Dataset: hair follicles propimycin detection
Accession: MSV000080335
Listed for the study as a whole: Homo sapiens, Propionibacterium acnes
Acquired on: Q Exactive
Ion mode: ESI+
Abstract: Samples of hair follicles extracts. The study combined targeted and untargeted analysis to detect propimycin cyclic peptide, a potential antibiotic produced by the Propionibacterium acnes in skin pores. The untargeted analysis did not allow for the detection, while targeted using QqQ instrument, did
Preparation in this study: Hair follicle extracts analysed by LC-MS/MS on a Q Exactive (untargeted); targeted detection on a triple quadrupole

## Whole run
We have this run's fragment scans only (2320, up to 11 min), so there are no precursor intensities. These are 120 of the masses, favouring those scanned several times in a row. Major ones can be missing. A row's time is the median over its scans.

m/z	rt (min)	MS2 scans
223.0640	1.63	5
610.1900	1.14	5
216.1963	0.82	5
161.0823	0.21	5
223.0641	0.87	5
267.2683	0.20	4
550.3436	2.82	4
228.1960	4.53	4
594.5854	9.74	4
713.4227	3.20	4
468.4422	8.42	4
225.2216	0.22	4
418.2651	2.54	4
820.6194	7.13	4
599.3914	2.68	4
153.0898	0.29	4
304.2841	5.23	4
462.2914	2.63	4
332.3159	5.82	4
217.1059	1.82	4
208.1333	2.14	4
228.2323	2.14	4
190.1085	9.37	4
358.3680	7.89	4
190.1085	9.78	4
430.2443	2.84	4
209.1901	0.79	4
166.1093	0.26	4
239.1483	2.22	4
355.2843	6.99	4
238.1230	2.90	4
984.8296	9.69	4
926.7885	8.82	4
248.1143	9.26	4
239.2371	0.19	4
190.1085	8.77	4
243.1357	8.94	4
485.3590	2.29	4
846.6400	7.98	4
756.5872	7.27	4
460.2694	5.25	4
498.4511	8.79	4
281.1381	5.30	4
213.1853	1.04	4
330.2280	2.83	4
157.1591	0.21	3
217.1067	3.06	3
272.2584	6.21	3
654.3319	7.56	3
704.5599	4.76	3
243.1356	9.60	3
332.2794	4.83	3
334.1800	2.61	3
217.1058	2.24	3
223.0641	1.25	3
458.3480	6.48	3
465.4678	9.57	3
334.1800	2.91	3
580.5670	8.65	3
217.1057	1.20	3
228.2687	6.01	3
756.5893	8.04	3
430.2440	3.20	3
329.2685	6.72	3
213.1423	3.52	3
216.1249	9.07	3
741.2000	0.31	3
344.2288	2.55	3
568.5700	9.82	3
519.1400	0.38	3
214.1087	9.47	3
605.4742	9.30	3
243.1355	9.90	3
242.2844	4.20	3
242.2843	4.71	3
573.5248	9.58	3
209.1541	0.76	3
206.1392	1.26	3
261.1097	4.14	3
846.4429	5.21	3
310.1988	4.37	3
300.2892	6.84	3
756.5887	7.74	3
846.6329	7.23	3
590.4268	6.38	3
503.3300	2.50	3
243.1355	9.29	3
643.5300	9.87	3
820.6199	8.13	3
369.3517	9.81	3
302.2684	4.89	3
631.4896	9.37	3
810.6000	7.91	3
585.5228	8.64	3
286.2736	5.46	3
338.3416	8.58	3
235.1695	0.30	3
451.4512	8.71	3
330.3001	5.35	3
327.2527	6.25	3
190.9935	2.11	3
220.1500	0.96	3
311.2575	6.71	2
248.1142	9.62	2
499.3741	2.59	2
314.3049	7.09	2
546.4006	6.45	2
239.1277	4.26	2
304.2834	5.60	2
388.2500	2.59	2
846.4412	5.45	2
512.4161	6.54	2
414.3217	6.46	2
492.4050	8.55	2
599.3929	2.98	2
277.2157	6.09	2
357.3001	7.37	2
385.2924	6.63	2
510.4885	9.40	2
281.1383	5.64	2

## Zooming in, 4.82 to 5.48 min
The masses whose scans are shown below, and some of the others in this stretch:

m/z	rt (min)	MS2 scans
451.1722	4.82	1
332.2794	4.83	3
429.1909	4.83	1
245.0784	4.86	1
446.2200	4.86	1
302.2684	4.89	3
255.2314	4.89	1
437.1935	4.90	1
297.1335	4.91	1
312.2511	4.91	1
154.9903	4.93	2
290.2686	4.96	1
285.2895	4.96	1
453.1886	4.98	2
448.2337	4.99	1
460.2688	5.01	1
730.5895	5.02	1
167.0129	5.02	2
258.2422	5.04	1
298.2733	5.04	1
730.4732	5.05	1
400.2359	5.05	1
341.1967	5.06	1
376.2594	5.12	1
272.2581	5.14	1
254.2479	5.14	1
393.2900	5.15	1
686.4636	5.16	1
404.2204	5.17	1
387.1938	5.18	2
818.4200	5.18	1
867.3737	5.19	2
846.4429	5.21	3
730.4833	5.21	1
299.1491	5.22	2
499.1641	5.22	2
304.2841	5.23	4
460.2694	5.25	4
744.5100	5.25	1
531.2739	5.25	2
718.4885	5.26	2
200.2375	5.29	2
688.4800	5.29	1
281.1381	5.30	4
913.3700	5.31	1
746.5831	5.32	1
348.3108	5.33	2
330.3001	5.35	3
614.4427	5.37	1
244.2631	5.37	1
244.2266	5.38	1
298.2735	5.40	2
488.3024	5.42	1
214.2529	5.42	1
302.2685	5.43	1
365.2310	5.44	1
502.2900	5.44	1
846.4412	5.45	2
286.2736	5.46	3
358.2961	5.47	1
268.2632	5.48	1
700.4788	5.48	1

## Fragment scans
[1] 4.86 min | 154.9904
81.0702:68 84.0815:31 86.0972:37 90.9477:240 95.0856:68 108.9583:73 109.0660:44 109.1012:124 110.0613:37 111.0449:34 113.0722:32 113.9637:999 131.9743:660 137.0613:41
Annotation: Reads as iron adduct ion (FeC4H7N2O+). Estimated probability 0.92.

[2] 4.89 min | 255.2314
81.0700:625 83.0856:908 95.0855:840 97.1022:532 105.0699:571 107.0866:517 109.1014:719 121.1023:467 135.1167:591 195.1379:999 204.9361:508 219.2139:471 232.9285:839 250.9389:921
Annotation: Ion formula C16H31O2+; adduct and structure open.

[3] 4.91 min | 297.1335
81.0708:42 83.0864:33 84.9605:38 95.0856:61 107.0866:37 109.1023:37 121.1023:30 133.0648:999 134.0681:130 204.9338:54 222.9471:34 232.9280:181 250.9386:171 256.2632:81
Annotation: C15H21O6+; most likely C15H20O6 as [M+H]+. No structure assigned. Estimated probability 0.85.
Assigned peaks:
  133.0648 C9H9O+
  95.0856 C7H11+
  81.0708 C6H9+

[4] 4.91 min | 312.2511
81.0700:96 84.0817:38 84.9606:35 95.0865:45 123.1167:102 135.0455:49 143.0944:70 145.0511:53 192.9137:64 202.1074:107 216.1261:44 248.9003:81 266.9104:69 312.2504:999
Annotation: Best ion formula, uncertain: C16H35NNaO3+. This ion alone may not settle the call.

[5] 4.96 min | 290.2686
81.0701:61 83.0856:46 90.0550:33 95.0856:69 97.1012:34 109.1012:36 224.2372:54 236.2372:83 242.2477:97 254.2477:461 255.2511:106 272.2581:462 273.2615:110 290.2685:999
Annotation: C16H36NO3+; most likely C16H35NO3 as [M+H]+. No structure assigned. Estimated probability 0.82.
Assigned peaks:
  290.2685 C16H36NO3+ precursor
  272.2581 C16H34NO2+
  254.2477 C16H32NO+
  242.2477 C15H32NO+
  236.2372 C16H30N+
  224.2372 C15H30N+
  109.1012 C8H13+
  97.1012 C7H13+
  95.0856 C7H11+
  90.0550 C3H8NO2+
  83.0856 C6H11+
  81.0701 C6H9+

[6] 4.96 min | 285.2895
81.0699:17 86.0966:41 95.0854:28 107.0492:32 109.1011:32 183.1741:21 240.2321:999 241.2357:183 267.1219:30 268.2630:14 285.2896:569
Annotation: Likely N-[3-(Dimethylamino)propyl]dodecanamide, CCCCCCCCCCCC(=O)NCCCN(C)C or a close isomer (C17H36N2O, [M+H]+). Estimated probability 0.90. Class: Fatty Acyls.
Assigned peaks:
  285.2896 C17H37N2O+ precursor
  240.2321 C15H30NO+
  86.0966 C5H12N+

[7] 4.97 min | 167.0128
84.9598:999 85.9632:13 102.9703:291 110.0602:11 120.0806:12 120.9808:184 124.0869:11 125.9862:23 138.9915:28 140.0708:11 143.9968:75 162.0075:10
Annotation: Likely inorganic or metal-containing ion. Estimated probability 0.80.

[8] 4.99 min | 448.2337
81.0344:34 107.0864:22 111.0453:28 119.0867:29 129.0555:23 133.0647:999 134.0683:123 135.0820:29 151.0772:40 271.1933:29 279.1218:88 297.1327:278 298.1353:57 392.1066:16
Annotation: C24H34NO7+; most likely C24H30O7 as [M+NH4]+. No structure assigned. Estimated probability 0.91. Class: Benzene and substituted derivatives.
Assigned peaks:
  297.1327 C15H21O6+
  279.1218 C15H19O5+
  133.0647 C9H9O+

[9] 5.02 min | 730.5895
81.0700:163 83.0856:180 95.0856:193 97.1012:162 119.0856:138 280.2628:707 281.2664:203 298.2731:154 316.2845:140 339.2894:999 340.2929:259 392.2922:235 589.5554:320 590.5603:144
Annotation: By mass alone: 119.0856 C9H11+, 97.1012 C7H13+, 95.0856 C7H11+, 83.0856 C6H11+, 81.0700 C6H9+.

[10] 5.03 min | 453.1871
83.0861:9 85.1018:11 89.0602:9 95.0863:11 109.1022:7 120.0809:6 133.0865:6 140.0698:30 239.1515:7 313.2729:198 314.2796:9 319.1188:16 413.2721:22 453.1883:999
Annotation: Comes out with scan 8, and together they fit one molecule, C24H30O7, as [M+NH4]+ there and [M+Na]+ here. That would make the ion C24H30NaO7+.

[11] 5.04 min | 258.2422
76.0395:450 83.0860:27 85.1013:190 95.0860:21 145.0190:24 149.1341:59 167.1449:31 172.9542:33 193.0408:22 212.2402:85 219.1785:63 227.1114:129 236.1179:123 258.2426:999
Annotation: C15H32NO2+; most likely C15H31NO2 as [M+H]+. No structure assigned. Estimated probability 0.99.
Assigned peaks:
  258.2426 C15H32NO2+ precursor
  95.0860 C7H11+
  85.1013 C6H13+
  83.0860 C6H11+
  76.0395 C2H6NO2+

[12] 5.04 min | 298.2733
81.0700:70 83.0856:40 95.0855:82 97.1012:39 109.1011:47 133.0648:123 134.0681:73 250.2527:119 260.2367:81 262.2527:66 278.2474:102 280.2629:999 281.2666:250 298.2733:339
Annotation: Ion formula C18H36NO2+; adduct and structure open. Estimated probability 1.00.
Assigned peaks:
  298.2733 C18H36NO2+ precursor
  280.2629 C18H34NO+
  262.2527 C18H32N+
  250.2527 C17H32N+
  109.1011 C8H13+
  95.0855 C7H11+
  83.0856 C6H11+
  81.0700 C6H9+

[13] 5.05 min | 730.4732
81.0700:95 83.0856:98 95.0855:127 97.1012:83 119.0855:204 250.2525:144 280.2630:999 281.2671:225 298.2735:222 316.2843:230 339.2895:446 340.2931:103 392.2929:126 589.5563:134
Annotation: By mass alone: 119.0855 C9H11+, 97.1012 C7H13+, 95.0855 C7H11+, 83.0856 C6H11+, 81.0700 C6H9+. Candidate ion formulas, none certain: C38H68NO12+, score 0.26.

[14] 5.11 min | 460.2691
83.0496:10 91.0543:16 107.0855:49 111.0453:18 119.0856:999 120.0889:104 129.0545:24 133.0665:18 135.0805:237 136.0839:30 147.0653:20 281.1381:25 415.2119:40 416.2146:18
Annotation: By mass alone: 119.0856 C9H11+. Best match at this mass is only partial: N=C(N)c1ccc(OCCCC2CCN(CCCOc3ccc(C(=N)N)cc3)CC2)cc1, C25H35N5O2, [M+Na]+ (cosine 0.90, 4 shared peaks).

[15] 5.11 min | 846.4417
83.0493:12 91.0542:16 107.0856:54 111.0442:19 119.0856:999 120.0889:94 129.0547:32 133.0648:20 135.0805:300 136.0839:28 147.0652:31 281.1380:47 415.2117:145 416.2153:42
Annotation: Best ion formula, uncertain: C48H64NO12+. This ion alone may not settle the call. Estimated probability 0.59.
Assigned peaks:
  415.2117 C24H31O6+
  281.1380 C15H21O5+
  135.0805 C9H11O+
  119.0856 C9H11+
  107.0856 C8H11+

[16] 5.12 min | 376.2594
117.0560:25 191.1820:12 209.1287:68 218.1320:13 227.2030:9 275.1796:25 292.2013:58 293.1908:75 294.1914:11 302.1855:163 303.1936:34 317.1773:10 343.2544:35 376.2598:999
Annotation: [M+H]+ of C21H33N3O3, probably CC(C)(C)C(=O)Nc1cc(NC(=O)C(C)(C)C)cc(NC(=O)C(C)(C)C)c1. Estimated probability 0.73.
Candidates for C21H33N3O3 [M+H]+, with the chance of each:
  CC(C)(C)C(=O)Nc1cc(NC(=O)C(C)(C)C)cc(NC(=O)C(C)(C)C)c1, p=0.73
  something else, p=0.27
Assigned peaks:
  376.2598 C21H34N3O3+ precursor
  303.1936 C17H25N3O2+•
  302.1855 C17H24N3O2+
  292.2013 C16H26N3O2+ (*Nc1cc(NC(=O)C(C)(C)C)cc(NC(=O)C(C)(C)C)c1)
  209.1287 C11H17N2O2+

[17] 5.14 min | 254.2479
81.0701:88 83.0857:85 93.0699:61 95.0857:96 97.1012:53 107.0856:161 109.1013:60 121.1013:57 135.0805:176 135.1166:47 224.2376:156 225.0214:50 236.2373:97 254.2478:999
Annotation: Ion formula C16H32NO+; adduct and structure open. Estimated probability 0.98.
Assigned peaks:
  254.2478 C16H32NO+ precursor
  236.2373 C16H30N+
  224.2376 C15H30N+
  135.1166 C10H15+
  121.1013 C9H13+
  109.1013 C8H13+
  107.0856 C8H11+
  97.1012 C7H13+
  95.0857 C7H11+
  93.0699 C7H9+
  83.0857 C6H11+
  81.0701 C6H9+

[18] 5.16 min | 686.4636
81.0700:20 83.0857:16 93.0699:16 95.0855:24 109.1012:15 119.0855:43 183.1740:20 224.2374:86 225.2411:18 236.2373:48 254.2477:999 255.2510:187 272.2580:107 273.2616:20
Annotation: Candidate ion formulas, none certain: C40H64NO8+, score 0.22.

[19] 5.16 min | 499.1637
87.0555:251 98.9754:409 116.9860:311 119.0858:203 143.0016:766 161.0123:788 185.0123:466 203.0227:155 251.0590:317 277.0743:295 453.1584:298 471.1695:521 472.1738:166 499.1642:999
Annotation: Mass differences fit CO to 471.1695, CH2O2 to 453.1584. By mass alone: 119.0858 C9H11+, 87.0555 C3H7N2O+.

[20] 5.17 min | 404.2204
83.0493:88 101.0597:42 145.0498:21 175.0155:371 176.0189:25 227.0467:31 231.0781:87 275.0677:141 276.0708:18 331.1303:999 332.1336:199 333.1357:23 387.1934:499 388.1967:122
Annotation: Likely metal adduct ion. Estimated probability 0.57.

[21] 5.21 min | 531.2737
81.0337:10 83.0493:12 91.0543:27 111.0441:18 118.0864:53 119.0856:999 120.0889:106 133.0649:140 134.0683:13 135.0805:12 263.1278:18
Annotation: By mass alone: 119.0856 C9H11+, 118.0864 C5H12NO2+.

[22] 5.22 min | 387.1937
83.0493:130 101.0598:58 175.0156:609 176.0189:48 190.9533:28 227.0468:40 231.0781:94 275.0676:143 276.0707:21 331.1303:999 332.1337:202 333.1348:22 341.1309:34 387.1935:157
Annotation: Best ion formula, uncertain: C19H32O6P+. Estimated probability 0.66.
Candidates for C19H31O6P [M+H]+, with the chance of each:
  CC(C)(C)c1ccc(OP2(=O)OCC(CO)(CO)CO2)c(C(C)(C)C)c1 (in silico), p=0.18
  something else, p=0.82
Assigned peaks:
  387.1935 C19H32O6P+ precursor
  331.1303 C15H24O6P+
  275.0676 C11H16O6P+
  231.0781 C10H16O4P+
  175.0156 C6H8O4P+
  101.0598 C5H9O2+
  83.0493 C5H7O+

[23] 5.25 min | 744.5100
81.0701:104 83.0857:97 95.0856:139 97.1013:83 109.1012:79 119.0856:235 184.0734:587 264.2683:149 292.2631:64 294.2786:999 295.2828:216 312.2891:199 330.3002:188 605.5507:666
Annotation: By mass alone: 119.0856 C9H11+, 109.1012 C8H13+, 97.1013 C7H13+, 95.0856 C7H11+, 83.0857 C6H11+, 81.0701 C6H9+.

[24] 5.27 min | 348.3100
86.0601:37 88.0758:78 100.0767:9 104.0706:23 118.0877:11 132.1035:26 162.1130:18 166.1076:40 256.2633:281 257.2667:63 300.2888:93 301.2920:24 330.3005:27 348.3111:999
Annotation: C19H42NO4+; most likely C19H41NO4 as [M+H]+. No structure assigned. Estimated probability 0.82. Class: Organonitrogen compounds.
Candidates for C19H41NO4 [M+H]+, with the chance of each:
  CCCCCCCCCCCCC[N+]([O-])(CCO)CCOCCO (in silico), p=0.20
  something else, p=0.80
Assigned peaks:
  348.3111 C19H42NO4+ precursor
  330.3005 C19H40NO3+
  300.2888 C18H38NO2+
  256.2633 C16H34NO+
  166.1076 C6H16NO4+
  162.1130 C7H16NO3+
  104.0706 C4H10NO2+
  88.0758 C4H10NO+
  86.0601 C4H8NO+

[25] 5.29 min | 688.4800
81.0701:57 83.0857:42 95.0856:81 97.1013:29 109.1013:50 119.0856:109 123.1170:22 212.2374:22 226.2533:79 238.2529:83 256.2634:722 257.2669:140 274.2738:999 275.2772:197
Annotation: By mass alone: 119.0856 C9H11+, 95.0856 C7H11+, 81.0701 C6H9+. Candidate ion formulas, none certain: C40H66NO8+, score 0.24.

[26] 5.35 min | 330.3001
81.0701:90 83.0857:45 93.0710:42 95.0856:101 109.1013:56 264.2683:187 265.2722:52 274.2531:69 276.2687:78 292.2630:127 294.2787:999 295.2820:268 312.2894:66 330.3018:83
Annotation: Elutes with scan 24, and the two masses fit one molecule, C19H41NO4, as [M+H]+ there and [M+H-H2O]+ here. So this ion is probably C19H40NO3+.
Candidates for C19H39NO3 [M+H]+, with the chance of each:
  Penaresidin A, CCC(C)C(O)CCCCCCCCCCC1NC(CO)C1O, p=0.05
  CCC(C)CC(O)CCCCCCCCCC1NC(CO)C1O, p=0.03
  something else, p=0.92
Assigned peaks:
  330.3018 C19H40NO3+ precursor
  312.2894 C19H38NO2+
  294.2787 C19H36NO+
  276.2687 C19H34N+
  264.2683 C18H34N+
  109.1013 C8H13+
  95.0856 C7H11+
  83.0857 C6H11+
  81.0701 C6H9+

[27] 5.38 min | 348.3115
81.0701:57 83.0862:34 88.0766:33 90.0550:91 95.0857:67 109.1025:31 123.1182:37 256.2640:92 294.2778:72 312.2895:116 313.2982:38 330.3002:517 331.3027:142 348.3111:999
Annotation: C19H42NO4+; most likely C19H41NO4 as [M+H]+. No structure assigned. Estimated probability 0.84.
Assigned peaks:
  348.3111 C19H42NO4+ precursor
  330.3002 C19H40NO3+
  312.2895 C19H38NO2+
  294.2778 C19H36NO+
  256.2640 C16H34NO+
  95.0857 C7H11+
  90.0550 C3H8NO2+
  88.0766 C4H10NO+
  83.0862 C6H11+
  81.0701 C6H9+

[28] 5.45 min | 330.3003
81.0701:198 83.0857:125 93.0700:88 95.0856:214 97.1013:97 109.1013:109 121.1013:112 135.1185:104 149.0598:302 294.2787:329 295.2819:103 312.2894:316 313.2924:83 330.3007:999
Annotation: Comes out with scan 24, and together they fit one molecule, C19H41NO4, as [M+H]+ there and [M+H-H2O]+ here. So this ion is probably C19H40NO3+.
Assigned peaks:
  330.3007 C19H40NO3+ precursor
  312.2894 C19H38NO2+
  294.2787 C19H36NO+
  121.1013 C9H13+
  109.1013 C8H13+
  97.1013 C7H13+
  95.0856 C7H11+
  93.0700 C7H9+
  83.0857 C6H11+
  81.0701 C6H9+

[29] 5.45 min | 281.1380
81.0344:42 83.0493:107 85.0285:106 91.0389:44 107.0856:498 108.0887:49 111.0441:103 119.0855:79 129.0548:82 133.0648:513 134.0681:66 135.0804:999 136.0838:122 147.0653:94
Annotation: Ion formula C15H21O5+; adduct and structure open. Estimated probability 0.99.
Candidates for C15H22O6 [M+H-H2O]+, with the chance of each:
  Cc1ccc(C2OC(CO)C(O)C(C(O)CO)O2)cc1C, p=0.09
  Cc1ccc(C2OCC(O)C(C(O)C(O)CO)O2)c(C)c1, p=0.05
  something else, p=0.86
Assigned peaks:
  147.0653 C6H11O4+
  135.0804 C9H11O+
  133.0648 C9H9O+
  129.0548 C6H9O3+
  119.0855 C9H11+
  111.0441 C6H7O2+
  107.0856 C8H11+
  91.0389 C3H7O3+
  85.0285 C4H5O2+
  83.0493 C5H7O+
  81.0344 C5H5O+

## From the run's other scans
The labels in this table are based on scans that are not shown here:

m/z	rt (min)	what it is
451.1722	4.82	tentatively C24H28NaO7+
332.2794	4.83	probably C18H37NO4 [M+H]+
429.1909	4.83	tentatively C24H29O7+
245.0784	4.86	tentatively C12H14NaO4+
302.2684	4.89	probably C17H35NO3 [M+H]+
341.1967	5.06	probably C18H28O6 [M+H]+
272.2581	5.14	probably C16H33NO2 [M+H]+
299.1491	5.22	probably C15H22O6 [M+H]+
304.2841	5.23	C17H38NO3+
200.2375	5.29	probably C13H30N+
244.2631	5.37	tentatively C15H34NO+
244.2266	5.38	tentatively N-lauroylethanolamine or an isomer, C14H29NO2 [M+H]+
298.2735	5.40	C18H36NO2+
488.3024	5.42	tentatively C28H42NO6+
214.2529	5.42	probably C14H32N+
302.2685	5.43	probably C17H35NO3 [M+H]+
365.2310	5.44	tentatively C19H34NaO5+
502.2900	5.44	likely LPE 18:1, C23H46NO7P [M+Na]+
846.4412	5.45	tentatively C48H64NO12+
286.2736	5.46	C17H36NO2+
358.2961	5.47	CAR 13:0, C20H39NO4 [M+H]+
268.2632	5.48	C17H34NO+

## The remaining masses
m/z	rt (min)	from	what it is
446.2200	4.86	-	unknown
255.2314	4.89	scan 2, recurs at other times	probably C16H31O2+ (perhaps background, or a peak's tail)
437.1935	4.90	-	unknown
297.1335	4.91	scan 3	probably C15H20O6 [M+H]+
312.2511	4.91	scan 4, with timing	probably [M+Na]+ of the molecule that gives 290.2686 (C16H35NO3)
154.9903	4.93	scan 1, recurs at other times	probably an iron adduct ion (perhaps background, or a peak's tail)
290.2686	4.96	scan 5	probably C16H35NO3 [M+H]+
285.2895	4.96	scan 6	likely N-[3-(Dimethylamino)propyl]dodecanamide or an isomer, C17H36N2O [M+H]+, usually a lab contaminant
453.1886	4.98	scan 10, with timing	probably [M+Na]+ of the molecule that gives 448.2337 (C24H30O7)
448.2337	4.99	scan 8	probably C24H30O7 [M+NH4]+
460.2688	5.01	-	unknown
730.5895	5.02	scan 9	unknown
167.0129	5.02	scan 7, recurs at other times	probably an inorganic or metal-containing ion (perhaps background, or a peak's tail)
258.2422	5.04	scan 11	probably C15H31NO2 [M+H]+
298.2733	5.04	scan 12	C18H36NO2+
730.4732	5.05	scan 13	unknown
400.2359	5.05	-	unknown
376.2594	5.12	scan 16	likely CC(C)(C)C(=O)Nc1cc(NC(=O)C(C)(C)C)cc(NC(=O)C(C)(C)C)c1, C21H33N3O3 [M+H]+, usually a lab contaminant
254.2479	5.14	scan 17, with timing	probably [M+H-H2O]+ of the molecule that gives 272.2581 (C16H33NO2)
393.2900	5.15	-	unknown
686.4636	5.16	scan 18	unknown
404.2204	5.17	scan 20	probably a metal adduct ion
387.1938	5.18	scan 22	tentatively C19H32O6P+
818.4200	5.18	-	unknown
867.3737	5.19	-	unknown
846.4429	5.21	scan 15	tentatively C48H64NO12+
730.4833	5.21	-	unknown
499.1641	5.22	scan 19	unknown
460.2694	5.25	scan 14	unknown
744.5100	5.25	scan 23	unknown
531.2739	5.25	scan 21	unknown
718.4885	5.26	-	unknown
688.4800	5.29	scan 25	unknown
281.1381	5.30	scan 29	C15H21O5+
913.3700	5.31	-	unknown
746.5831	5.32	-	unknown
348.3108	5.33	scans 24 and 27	probably C19H41NO4 [M+H]+
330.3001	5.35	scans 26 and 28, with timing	probably [M+H-H2O]+ of the molecule that gives 348.3108 (C19H41NO4)
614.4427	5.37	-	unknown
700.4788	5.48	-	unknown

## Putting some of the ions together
- At 4.96 min, 2 masses probably come from one molecule, C16H35NO3: 290.2686 [M+H]+ and 312.2511 [M+Na]+.
- At 4.99 min, 2 masses probably come from one molecule, C24H30O7: 448.2337 [M+NH4]+ and 453.1886 [M+Na]+.
- At 5.14 min, 2 masses probably come from one molecule, C16H33NO2: 272.2581 [M+H]+ and 254.2479 [M+H-H2O]+.
- At 5.33 min, 2 masses probably come from one molecule, C19H41NO4: 348.3108 [M+H]+ and 330.3001 [M+H-H2O]+.